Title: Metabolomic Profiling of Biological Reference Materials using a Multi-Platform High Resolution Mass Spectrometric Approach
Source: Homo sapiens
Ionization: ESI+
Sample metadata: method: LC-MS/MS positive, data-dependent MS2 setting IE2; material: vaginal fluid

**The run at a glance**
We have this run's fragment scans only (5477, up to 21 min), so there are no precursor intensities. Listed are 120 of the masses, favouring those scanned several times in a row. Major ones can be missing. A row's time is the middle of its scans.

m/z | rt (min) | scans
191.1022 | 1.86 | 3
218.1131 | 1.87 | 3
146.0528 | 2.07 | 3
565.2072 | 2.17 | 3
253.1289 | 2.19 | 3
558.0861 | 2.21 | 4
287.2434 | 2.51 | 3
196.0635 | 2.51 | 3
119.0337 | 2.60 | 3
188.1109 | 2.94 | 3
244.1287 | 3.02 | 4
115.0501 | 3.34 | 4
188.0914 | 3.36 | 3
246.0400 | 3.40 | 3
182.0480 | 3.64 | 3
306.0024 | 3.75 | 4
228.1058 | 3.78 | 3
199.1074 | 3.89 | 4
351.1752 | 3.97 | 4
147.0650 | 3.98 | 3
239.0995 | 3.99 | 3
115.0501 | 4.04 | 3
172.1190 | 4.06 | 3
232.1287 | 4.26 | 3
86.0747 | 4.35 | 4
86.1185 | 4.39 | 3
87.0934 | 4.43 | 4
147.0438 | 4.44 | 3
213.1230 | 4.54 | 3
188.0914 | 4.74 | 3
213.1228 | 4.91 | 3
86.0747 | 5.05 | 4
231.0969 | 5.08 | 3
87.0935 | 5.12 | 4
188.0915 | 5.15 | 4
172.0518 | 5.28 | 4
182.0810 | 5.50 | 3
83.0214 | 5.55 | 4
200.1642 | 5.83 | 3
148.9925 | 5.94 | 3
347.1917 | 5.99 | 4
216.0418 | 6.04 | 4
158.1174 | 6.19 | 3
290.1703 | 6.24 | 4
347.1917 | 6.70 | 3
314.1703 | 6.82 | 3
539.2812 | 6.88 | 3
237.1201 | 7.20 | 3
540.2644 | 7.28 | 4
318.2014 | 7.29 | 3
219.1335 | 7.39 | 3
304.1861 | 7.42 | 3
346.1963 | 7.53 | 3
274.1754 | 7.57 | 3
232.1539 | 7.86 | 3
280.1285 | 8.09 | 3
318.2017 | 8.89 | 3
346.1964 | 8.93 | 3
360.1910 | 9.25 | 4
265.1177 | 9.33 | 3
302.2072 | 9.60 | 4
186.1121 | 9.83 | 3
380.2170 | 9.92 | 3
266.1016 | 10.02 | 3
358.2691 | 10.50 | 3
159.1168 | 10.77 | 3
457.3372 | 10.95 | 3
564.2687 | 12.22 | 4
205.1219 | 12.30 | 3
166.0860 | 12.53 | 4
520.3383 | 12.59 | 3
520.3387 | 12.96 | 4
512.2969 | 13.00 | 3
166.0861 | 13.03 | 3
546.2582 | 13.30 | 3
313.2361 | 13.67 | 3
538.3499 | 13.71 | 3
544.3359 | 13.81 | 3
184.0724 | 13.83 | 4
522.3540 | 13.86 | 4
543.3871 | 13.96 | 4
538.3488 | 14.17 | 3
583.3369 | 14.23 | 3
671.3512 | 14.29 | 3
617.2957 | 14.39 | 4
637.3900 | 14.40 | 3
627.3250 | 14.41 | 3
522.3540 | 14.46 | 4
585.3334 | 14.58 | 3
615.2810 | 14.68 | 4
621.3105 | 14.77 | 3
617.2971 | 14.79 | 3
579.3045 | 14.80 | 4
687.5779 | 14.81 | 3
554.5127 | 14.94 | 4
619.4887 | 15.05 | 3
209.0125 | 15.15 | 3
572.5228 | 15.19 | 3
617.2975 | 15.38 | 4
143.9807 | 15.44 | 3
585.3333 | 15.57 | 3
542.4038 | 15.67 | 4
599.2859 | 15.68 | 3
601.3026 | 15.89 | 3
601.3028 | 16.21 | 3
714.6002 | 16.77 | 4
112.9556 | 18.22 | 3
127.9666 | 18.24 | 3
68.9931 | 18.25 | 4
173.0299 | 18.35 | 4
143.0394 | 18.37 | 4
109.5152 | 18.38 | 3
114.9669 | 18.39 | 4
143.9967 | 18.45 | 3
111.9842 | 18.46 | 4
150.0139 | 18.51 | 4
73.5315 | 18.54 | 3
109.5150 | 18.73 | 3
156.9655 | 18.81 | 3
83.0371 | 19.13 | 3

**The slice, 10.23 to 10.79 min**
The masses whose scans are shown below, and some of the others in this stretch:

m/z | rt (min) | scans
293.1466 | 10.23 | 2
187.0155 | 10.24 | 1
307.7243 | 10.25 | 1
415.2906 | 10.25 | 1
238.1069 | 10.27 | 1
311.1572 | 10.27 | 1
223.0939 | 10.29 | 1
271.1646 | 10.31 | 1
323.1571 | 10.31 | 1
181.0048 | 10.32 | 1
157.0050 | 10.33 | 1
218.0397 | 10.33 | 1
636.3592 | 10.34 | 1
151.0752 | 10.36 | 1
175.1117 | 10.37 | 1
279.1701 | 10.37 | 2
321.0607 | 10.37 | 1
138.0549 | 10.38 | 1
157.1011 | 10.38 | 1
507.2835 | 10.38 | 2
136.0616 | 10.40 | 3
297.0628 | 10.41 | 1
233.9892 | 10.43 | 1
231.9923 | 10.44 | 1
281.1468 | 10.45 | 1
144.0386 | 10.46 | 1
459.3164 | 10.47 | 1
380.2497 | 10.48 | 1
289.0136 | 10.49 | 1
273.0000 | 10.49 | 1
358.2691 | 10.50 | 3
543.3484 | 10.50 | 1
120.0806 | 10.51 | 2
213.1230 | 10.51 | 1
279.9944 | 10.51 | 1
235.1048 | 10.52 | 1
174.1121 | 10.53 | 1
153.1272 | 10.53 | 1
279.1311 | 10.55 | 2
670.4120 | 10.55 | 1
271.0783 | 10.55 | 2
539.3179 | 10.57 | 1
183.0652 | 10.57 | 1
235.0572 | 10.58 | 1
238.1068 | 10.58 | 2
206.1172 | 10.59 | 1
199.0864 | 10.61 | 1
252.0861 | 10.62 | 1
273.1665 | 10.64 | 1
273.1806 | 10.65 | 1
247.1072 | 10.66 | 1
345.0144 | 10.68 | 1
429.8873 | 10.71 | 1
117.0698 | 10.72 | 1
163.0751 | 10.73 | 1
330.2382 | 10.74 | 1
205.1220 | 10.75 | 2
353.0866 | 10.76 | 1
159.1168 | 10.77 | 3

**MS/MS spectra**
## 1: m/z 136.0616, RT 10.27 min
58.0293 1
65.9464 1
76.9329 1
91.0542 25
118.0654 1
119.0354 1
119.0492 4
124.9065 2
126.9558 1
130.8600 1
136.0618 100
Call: Ion formula C5H6N5+; adduct and structure open.

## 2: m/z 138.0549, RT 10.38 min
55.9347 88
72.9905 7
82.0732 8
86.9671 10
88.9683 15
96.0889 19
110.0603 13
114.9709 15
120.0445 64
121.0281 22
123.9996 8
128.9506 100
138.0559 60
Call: Ion formula C7H8NO2+; adduct and structure open. Some main peaks are unassigned, so the spectrum may be mixed.

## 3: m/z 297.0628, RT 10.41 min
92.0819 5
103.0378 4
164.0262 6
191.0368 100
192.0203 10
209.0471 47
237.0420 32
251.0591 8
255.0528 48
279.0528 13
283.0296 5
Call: Precursor loses H2O to 279.0528, C2H2O to 255.0528, C2H4O2 to 237.0420. Tentative formulas, best first: C13H14ClN2O4+ 0.73; C12H14N2O5P+ 0.25. Top candidate: [M+H]+ of C13H13ClN2O4. Under C13H14ClN2O4+: fragment formulas: 279.0528 C13H12ClN2O3+, 255.0528 C11H12ClN2O3+, 237.0420 C11H10ClN2O2+, 209.0471 C10H10ClN2O+, 192.0203 C10H7ClNO+, 191.0368 C10H8ClN2+, 164.0262 C9H7ClN+.

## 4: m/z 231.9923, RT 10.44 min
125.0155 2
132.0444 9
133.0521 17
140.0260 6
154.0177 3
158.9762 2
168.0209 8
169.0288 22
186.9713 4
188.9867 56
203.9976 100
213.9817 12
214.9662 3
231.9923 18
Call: Ion C9H8Cl2NO2+, likely [M+H]+ of C9H7Cl2NO2; structure open.
Structure candidates, most likely first:
5,7-dichloro-6-hydroxy-3,4-dihydro-2H-isoquinolin-1-one, O=C1NCCc2c1cc(Cl)c(O)c2Cl as [M+H]+ (15%)
O=C1NCCc2cc(Cl)c(O)c(Cl)c21 as [M+H]+ (in silico) (6%)
NC(Cc1cc(Cl)c(O)c(Cl)c1)C(=O)O as [M+H-H2O]+ (4%)
not listed (75%)
Assigned peaks:
132.0444: C8H6NO+ (CH2Cl2O lost)
133.0521: C8H7NO+•
140.0260: C7H7ClN+ (C2HClO2 lost)
168.0209: C8H7ClNO+ (CHClO lost)
169.0288: C8H8ClNO+•
188.9867: C8H7Cl2O+ (HNCO lost)
203.9976: C8H8Cl2NO+ (CO lost)
213.9817: C9H6Cl2NO+ (H2O lost)
231.9923: precursor

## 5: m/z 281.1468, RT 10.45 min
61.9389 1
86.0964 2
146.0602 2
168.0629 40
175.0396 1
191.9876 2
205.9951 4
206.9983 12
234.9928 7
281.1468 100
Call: Ion C12H22N2NaO4+, likely [M+Na]+ of C12H22N2O4; structure open. Likely class: Carboxylic acids and derivatives.
Assigned peaks:
86.0964: C5H12N+
146.0602: C9H8NO+
168.0629: C6H11NNaO3+
281.1468: precursor

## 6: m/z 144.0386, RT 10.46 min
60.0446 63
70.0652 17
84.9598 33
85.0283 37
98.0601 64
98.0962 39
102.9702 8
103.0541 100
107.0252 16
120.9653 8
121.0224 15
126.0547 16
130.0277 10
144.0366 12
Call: By mass alone: 60.0446 C2H6NO+.

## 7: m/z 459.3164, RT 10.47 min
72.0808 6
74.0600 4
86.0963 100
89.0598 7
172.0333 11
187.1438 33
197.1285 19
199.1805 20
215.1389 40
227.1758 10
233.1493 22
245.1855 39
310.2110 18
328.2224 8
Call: Ion C22H43N4O6+, likely [M+H]+ of C22H42N4O6; structure open.
Assigned peaks:
72.0808: C4H10N+
74.0600: C3H8NO+
86.0963: C5H12N+
187.1438: C9H19N2O2+
197.1285: C10H17N2O2+
199.1805: C11H23N2O+
215.1389: C10H19N2O3+
227.1758: C12H23N2O2+
233.1493: C10H21N2O4+
245.1855: C12H25N2O3+
310.2110: C16H28N3O3+
328.2224: C16H30N3O4+

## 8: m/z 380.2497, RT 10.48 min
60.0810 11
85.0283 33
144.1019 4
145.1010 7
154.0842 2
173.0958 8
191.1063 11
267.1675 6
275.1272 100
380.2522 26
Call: By mass alone: 145.1010 C11H13+, 85.0283 C4H5O2+, 60.0810 C3H10N+.

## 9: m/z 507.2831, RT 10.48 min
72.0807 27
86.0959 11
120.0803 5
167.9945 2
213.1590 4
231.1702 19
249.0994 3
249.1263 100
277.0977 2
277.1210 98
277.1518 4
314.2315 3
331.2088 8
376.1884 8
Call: By mass alone: 120.0803 C8H10N+, 86.0959 C5H12N+, 72.0807 C4H10N+. Tentative formulas, best first: C22H43N4O7S+ 0.12.

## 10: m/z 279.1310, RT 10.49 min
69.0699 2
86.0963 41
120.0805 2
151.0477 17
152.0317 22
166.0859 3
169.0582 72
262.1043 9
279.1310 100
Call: Ion C12H20N2NaO4+, likely [M+Na]+ of C12H20N2O4; structure open. Likely class: Carboxylic acids and derivatives.
Structure candidates for C12H20N2O4 [M+Na]+, most likely first:
N(2)-[(2E)-3-methylhex-2-enoyl]-glutamine, CCCC(C)=CC(=O)NC(CCC(N)=O)C(=O)O (7%)
5-amino-2-(hept-2-enoylamino)-5-oxopentanoic acid, CCCCC=CC(=O)NC(CCC(N)=O)C(=O)O (in silico) (3%)
not listed (90%)
Assigned peaks:
86.0963: C5H12N+
151.0477: C5H8N2NaO2+
152.0317: C5H7NNaO3+
169.0582: C5H10N2NaO3+
262.1043: C12H17NNaO4+ (NH3 lost)
279.1310: precursor

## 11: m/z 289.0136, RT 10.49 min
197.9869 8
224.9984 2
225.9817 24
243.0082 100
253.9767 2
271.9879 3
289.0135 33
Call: Ion C11H11Cl2N2O3+, likely [M+H]+ of C11H10Cl2N2O3; structure open. Likely class: Indoles and derivatives.
Assigned peaks:
197.9869: C9H6Cl2N+ (C2H5NO3 lost)
225.9817: C10H6Cl2NO+ (CH5NO2 lost)
243.0082: C10H9Cl2N2O+ (CH2O2 lost)
289.0135: precursor

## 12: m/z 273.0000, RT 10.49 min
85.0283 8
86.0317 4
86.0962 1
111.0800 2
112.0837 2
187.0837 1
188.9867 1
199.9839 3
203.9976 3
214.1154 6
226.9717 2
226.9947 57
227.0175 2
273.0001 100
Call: Precursor loses CH2O2 to 226.9947. By mass alone: 85.0283 C4H5O2+. Tentative formulas, best first: C6H10O10P+ 0.08.

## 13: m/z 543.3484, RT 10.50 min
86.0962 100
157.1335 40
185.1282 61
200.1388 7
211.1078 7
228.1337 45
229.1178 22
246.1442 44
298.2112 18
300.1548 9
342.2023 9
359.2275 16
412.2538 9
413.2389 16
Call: Ion C25H47N6O7+, likely [M+H]+ of C25H46N6O7; structure open.
Assigned peaks:
86.0962: C5H12N+
157.1335: C8H17N2O+
185.1282: C9H17N2O2+
200.1388: C9H18N3O2+
211.1078: C10H15N2O3+
228.1337: C10H18N3O3+
229.1178: C10H17N2O4+
246.1442: C10H20N3O4+
298.2112: C15H28N3O3+
300.1548: C13H22N3O5+
342.2023: C16H28N3O5+
359.2275: C16H31N4O5+
412.2538: C19H34N5O5+
413.2389: C19H33N4O6+

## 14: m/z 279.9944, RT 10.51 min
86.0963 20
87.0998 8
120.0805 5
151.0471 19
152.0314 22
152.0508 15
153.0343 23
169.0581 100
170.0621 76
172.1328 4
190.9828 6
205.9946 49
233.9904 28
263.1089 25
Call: Precursor loses C2H2O3 to 205.9946.

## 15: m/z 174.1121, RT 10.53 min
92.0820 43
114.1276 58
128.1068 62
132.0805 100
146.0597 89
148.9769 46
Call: Ion C8H16NO3+, likely [M+H]+ of C8H15NO3; structure open.

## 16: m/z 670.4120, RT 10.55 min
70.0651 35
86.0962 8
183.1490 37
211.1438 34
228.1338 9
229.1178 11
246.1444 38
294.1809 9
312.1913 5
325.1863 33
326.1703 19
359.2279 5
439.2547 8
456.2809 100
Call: Ion C31H56N7O9+, likely [M+H]+ of C31H55N7O9; structure open.
Assigned peaks:
70.0651: C4H8N+
86.0962: C5H12N+
183.1490: C10H19N2O+
211.1438: C11H19N2O2+
228.1338: C10H18N3O3+
229.1178: C10H17N2O4+
246.1444: C10H20N3O4+
294.1809: C15H24N3O3+
312.1913: C15H26N3O4+
326.1703: C15H24N3O5+
359.2279: C16H31N4O5+
439.2547: C21H35N4O6+
456.2809: C21H38N5O6+

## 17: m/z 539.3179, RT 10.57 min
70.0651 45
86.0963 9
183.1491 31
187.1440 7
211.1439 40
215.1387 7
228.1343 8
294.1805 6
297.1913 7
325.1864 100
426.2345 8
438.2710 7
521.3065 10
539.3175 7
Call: Ion C25H43N6O7+, likely [M+H]+ of C25H42N6O7; structure open. Likely class: Carboxylic acids and derivatives.
Assigned peaks:
70.0651: C4H8N+
86.0963: C5H12N+
183.1491: C10H19N2O+
187.1440: C9H19N2O2+
211.1439: C11H19N2O2+
215.1387: C10H19N2O3+
228.1343: C10H18N3O3+
294.1805: C15H24N3O3+
325.1864: C15H25N4O4+
426.2345: C19H32N5O6+
438.2710: C21H36N5O5+
521.3065: C25H41N6O6+ (H2O lost)
539.3175: precursor

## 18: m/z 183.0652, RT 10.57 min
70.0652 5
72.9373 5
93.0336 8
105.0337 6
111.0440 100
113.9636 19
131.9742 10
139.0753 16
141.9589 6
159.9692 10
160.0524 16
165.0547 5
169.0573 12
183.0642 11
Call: Ion C9H11O4+, likely [M+H]+ of C9H10O4; structure open. This scan alone may not settle the call.
Assigned peaks:
93.0336: C6H5O+ (C3H6O3 lost)
105.0337: C7H5O+ (C2H6O3 lost)
111.0440: C6H7O2+ (C3H4O2 lost)
139.0753: C8H11O2+ (CO2 lost)
165.0547: C9H9O3+ (H2O lost)
183.0642: precursor

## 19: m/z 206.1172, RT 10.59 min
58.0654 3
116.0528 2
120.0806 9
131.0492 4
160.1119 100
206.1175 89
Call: Ion C12H16NO2+, likely [M+H]+ of C12H15NO2; structure open. Likely class: Carboxylic acids and derivatives.
Structure candidates, most likely first:
3-phenyl-2-(prop-1-en-2-ylamino)propanoic acid, C=C(C)NC(Cc1ccccc1)C(=O)O as [M+H]+ (7%)
3-phenyl-2-(prop-2-enylamino)propanoic acid, C=CCNC(Cc1ccccc1)C(=O)O as [M+H]+ (6%)
2-(2-hydroxypropylamino)-3-phenylpropanoic acid, CC(O)CNC(Cc1ccccc1)C(=O)O as [M+H-H2O]+ (6%)
2-(cyclopropylamino)-3-phenylpropanoic acid, O=C(O)C(Cc1ccccc1)NC1CC1 as [M+H]+ (4%)
not listed (77%)
Assigned peaks:
120.0806: C8H10N+ (C4H6O2 lost)
160.1119: C11H14N+ (CH2O2 lost)
206.1175: precursor

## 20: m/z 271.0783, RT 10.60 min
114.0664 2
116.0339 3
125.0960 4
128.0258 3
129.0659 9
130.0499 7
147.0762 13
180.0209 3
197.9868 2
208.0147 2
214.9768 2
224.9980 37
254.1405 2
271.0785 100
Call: Ion formula C10H16NaO7+; adduct and structure open. This scan alone may not settle the call.

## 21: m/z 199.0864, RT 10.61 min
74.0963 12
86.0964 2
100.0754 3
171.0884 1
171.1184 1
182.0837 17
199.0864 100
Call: Ion C12H11N2O+, likely [M+H]+ of C12H10N2O; structure open.

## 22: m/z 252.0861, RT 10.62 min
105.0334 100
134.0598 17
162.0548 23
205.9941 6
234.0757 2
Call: Ion C12H14NO5+, likely [M+H]+ of C12H13NO5; structure open.
Structure candidates for C12H13NO5 [M+H]+, most likely first:
CC(OC(=O)CNC(=O)c1ccccc1)C(=O)O (in silico) (15%)
not listed (85%)
Assigned peaks:
105.0334: C7H5O+
134.0598: C8H8NO+
162.0548: C9H8NO2+ (C3H6O3 lost)

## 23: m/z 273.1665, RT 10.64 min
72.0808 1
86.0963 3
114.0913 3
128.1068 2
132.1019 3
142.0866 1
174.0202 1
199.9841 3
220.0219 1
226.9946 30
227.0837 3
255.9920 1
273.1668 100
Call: By mass alone: 128.1068 C7H14NO+, 114.0913 C6H12NO+, 86.0963 C5H12N+.

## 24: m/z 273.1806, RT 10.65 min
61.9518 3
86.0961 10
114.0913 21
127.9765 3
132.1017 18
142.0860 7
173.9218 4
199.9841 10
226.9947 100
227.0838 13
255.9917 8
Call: Ion formula probably C13H25N2O4+. This ion alone may not settle the call.

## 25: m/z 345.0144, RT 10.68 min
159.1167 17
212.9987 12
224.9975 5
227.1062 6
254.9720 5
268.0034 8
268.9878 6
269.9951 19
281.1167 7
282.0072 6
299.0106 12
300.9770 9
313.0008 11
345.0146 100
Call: No confident match or formula.

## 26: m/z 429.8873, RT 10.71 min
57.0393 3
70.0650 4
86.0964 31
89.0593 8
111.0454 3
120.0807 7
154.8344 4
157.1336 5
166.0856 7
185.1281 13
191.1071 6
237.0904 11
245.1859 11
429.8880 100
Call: By mass alone: 157.1336 C8H17N2O+, 120.0807 C8H10N+, 89.0593 C4H9O2+, 86.0964 C5H12N+, 70.0650 C4H8N+.

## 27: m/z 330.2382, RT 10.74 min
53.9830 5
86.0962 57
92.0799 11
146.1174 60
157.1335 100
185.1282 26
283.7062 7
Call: Ion C16H32N3O4+, likely [M+H]+ of C16H31N3O4; structure open. Likely class: Polypeptides.
Assigned peaks:
86.0962: C5H12N+
146.1174: C7H16NO2+
157.1335: C8H17N2O+
185.1282: C9H17N2O2+

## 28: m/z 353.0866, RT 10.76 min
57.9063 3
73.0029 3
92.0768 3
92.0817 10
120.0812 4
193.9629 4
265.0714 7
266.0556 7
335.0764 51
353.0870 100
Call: Precursor loses H2O to 335.0764. Tentative formulas, best first: C17H13N4O5+ 0.10.

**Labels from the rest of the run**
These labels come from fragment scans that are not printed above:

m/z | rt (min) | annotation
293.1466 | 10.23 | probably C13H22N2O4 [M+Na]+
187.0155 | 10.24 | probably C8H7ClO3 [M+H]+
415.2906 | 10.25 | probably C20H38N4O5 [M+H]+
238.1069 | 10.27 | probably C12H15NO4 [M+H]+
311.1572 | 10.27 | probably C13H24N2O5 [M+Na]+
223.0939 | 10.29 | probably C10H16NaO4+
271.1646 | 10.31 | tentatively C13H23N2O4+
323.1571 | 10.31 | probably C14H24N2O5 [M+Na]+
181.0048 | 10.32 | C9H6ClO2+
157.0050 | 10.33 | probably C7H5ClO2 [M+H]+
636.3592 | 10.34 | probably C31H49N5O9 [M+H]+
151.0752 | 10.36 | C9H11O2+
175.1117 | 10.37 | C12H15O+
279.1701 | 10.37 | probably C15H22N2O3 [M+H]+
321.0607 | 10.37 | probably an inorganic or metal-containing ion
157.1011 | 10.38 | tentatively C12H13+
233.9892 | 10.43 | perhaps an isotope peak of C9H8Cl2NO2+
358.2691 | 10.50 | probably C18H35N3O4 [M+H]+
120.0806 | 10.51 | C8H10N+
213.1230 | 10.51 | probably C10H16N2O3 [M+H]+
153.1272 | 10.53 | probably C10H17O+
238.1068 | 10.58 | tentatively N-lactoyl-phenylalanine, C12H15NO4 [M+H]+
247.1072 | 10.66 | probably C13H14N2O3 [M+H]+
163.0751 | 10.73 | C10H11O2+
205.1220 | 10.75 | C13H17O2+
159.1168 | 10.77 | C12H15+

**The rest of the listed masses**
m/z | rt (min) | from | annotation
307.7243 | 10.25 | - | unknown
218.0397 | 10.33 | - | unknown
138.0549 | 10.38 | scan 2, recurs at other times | probably C7H8NO2+ (the spectrum may be mixed) (perhaps background, or a peak's tail)
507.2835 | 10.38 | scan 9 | unknown
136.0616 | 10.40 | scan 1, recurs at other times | probably C5H6N5+ (perhaps background, or a peak's tail)
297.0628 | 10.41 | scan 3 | unknown
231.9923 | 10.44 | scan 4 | probably C9H7Cl2NO2 [M+H]+
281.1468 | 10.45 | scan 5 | probably C12H22N2O4 [M+Na]+
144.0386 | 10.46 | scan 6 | unknown
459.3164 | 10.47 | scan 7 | probably C22H42N4O6 [M+H]+
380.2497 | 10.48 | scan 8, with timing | probably [M+Na]+ of the molecule that gives 358.2691 (C18H35N3O4)
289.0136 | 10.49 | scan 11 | probably C11H10Cl2N2O3 [M+H]+
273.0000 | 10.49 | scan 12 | unknown
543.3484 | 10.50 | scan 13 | probably C25H46N6O7 [M+H]+
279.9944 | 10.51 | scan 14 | unknown
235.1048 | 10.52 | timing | probably [M+Na]+ of the molecule that gives 213.1230 (C10H16N2O3)
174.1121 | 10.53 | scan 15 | probably C8H15NO3 [M+H]+
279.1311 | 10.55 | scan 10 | probably C12H20N2O4 [M+Na]+
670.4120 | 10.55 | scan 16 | probably C31H55N7O9 [M+H]+
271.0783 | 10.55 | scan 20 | probably C10H16NaO7+
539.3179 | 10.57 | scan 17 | probably C25H42N6O7 [M+H]+
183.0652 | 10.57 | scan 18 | probably C9H10O4 [M+H]+
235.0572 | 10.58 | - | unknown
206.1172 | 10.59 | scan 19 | probably C12H15NO2 [M+H]+
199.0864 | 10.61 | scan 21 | probably C12H10N2O [M+H]+
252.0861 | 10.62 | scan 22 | probably C12H13NO5 [M+H]+
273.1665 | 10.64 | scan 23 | unknown
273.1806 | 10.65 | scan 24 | tentatively C13H25N2O4+
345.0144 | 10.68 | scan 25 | unknown
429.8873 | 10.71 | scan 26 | unknown
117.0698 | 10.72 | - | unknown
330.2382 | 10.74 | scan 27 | probably C16H31N3O4 [M+H]+
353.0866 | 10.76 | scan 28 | unknown

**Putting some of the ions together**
- At 10.50 min, 2 masses probably come from one molecule, C18H35N3O4: 358.2691 [M+H]+ and 380.2497 [M+Na]+.
- At 10.51 min, 2 masses probably come from one molecule, C10H16N2O3: 213.1230 [M+H]+ and 235.1048 [M+Na]+.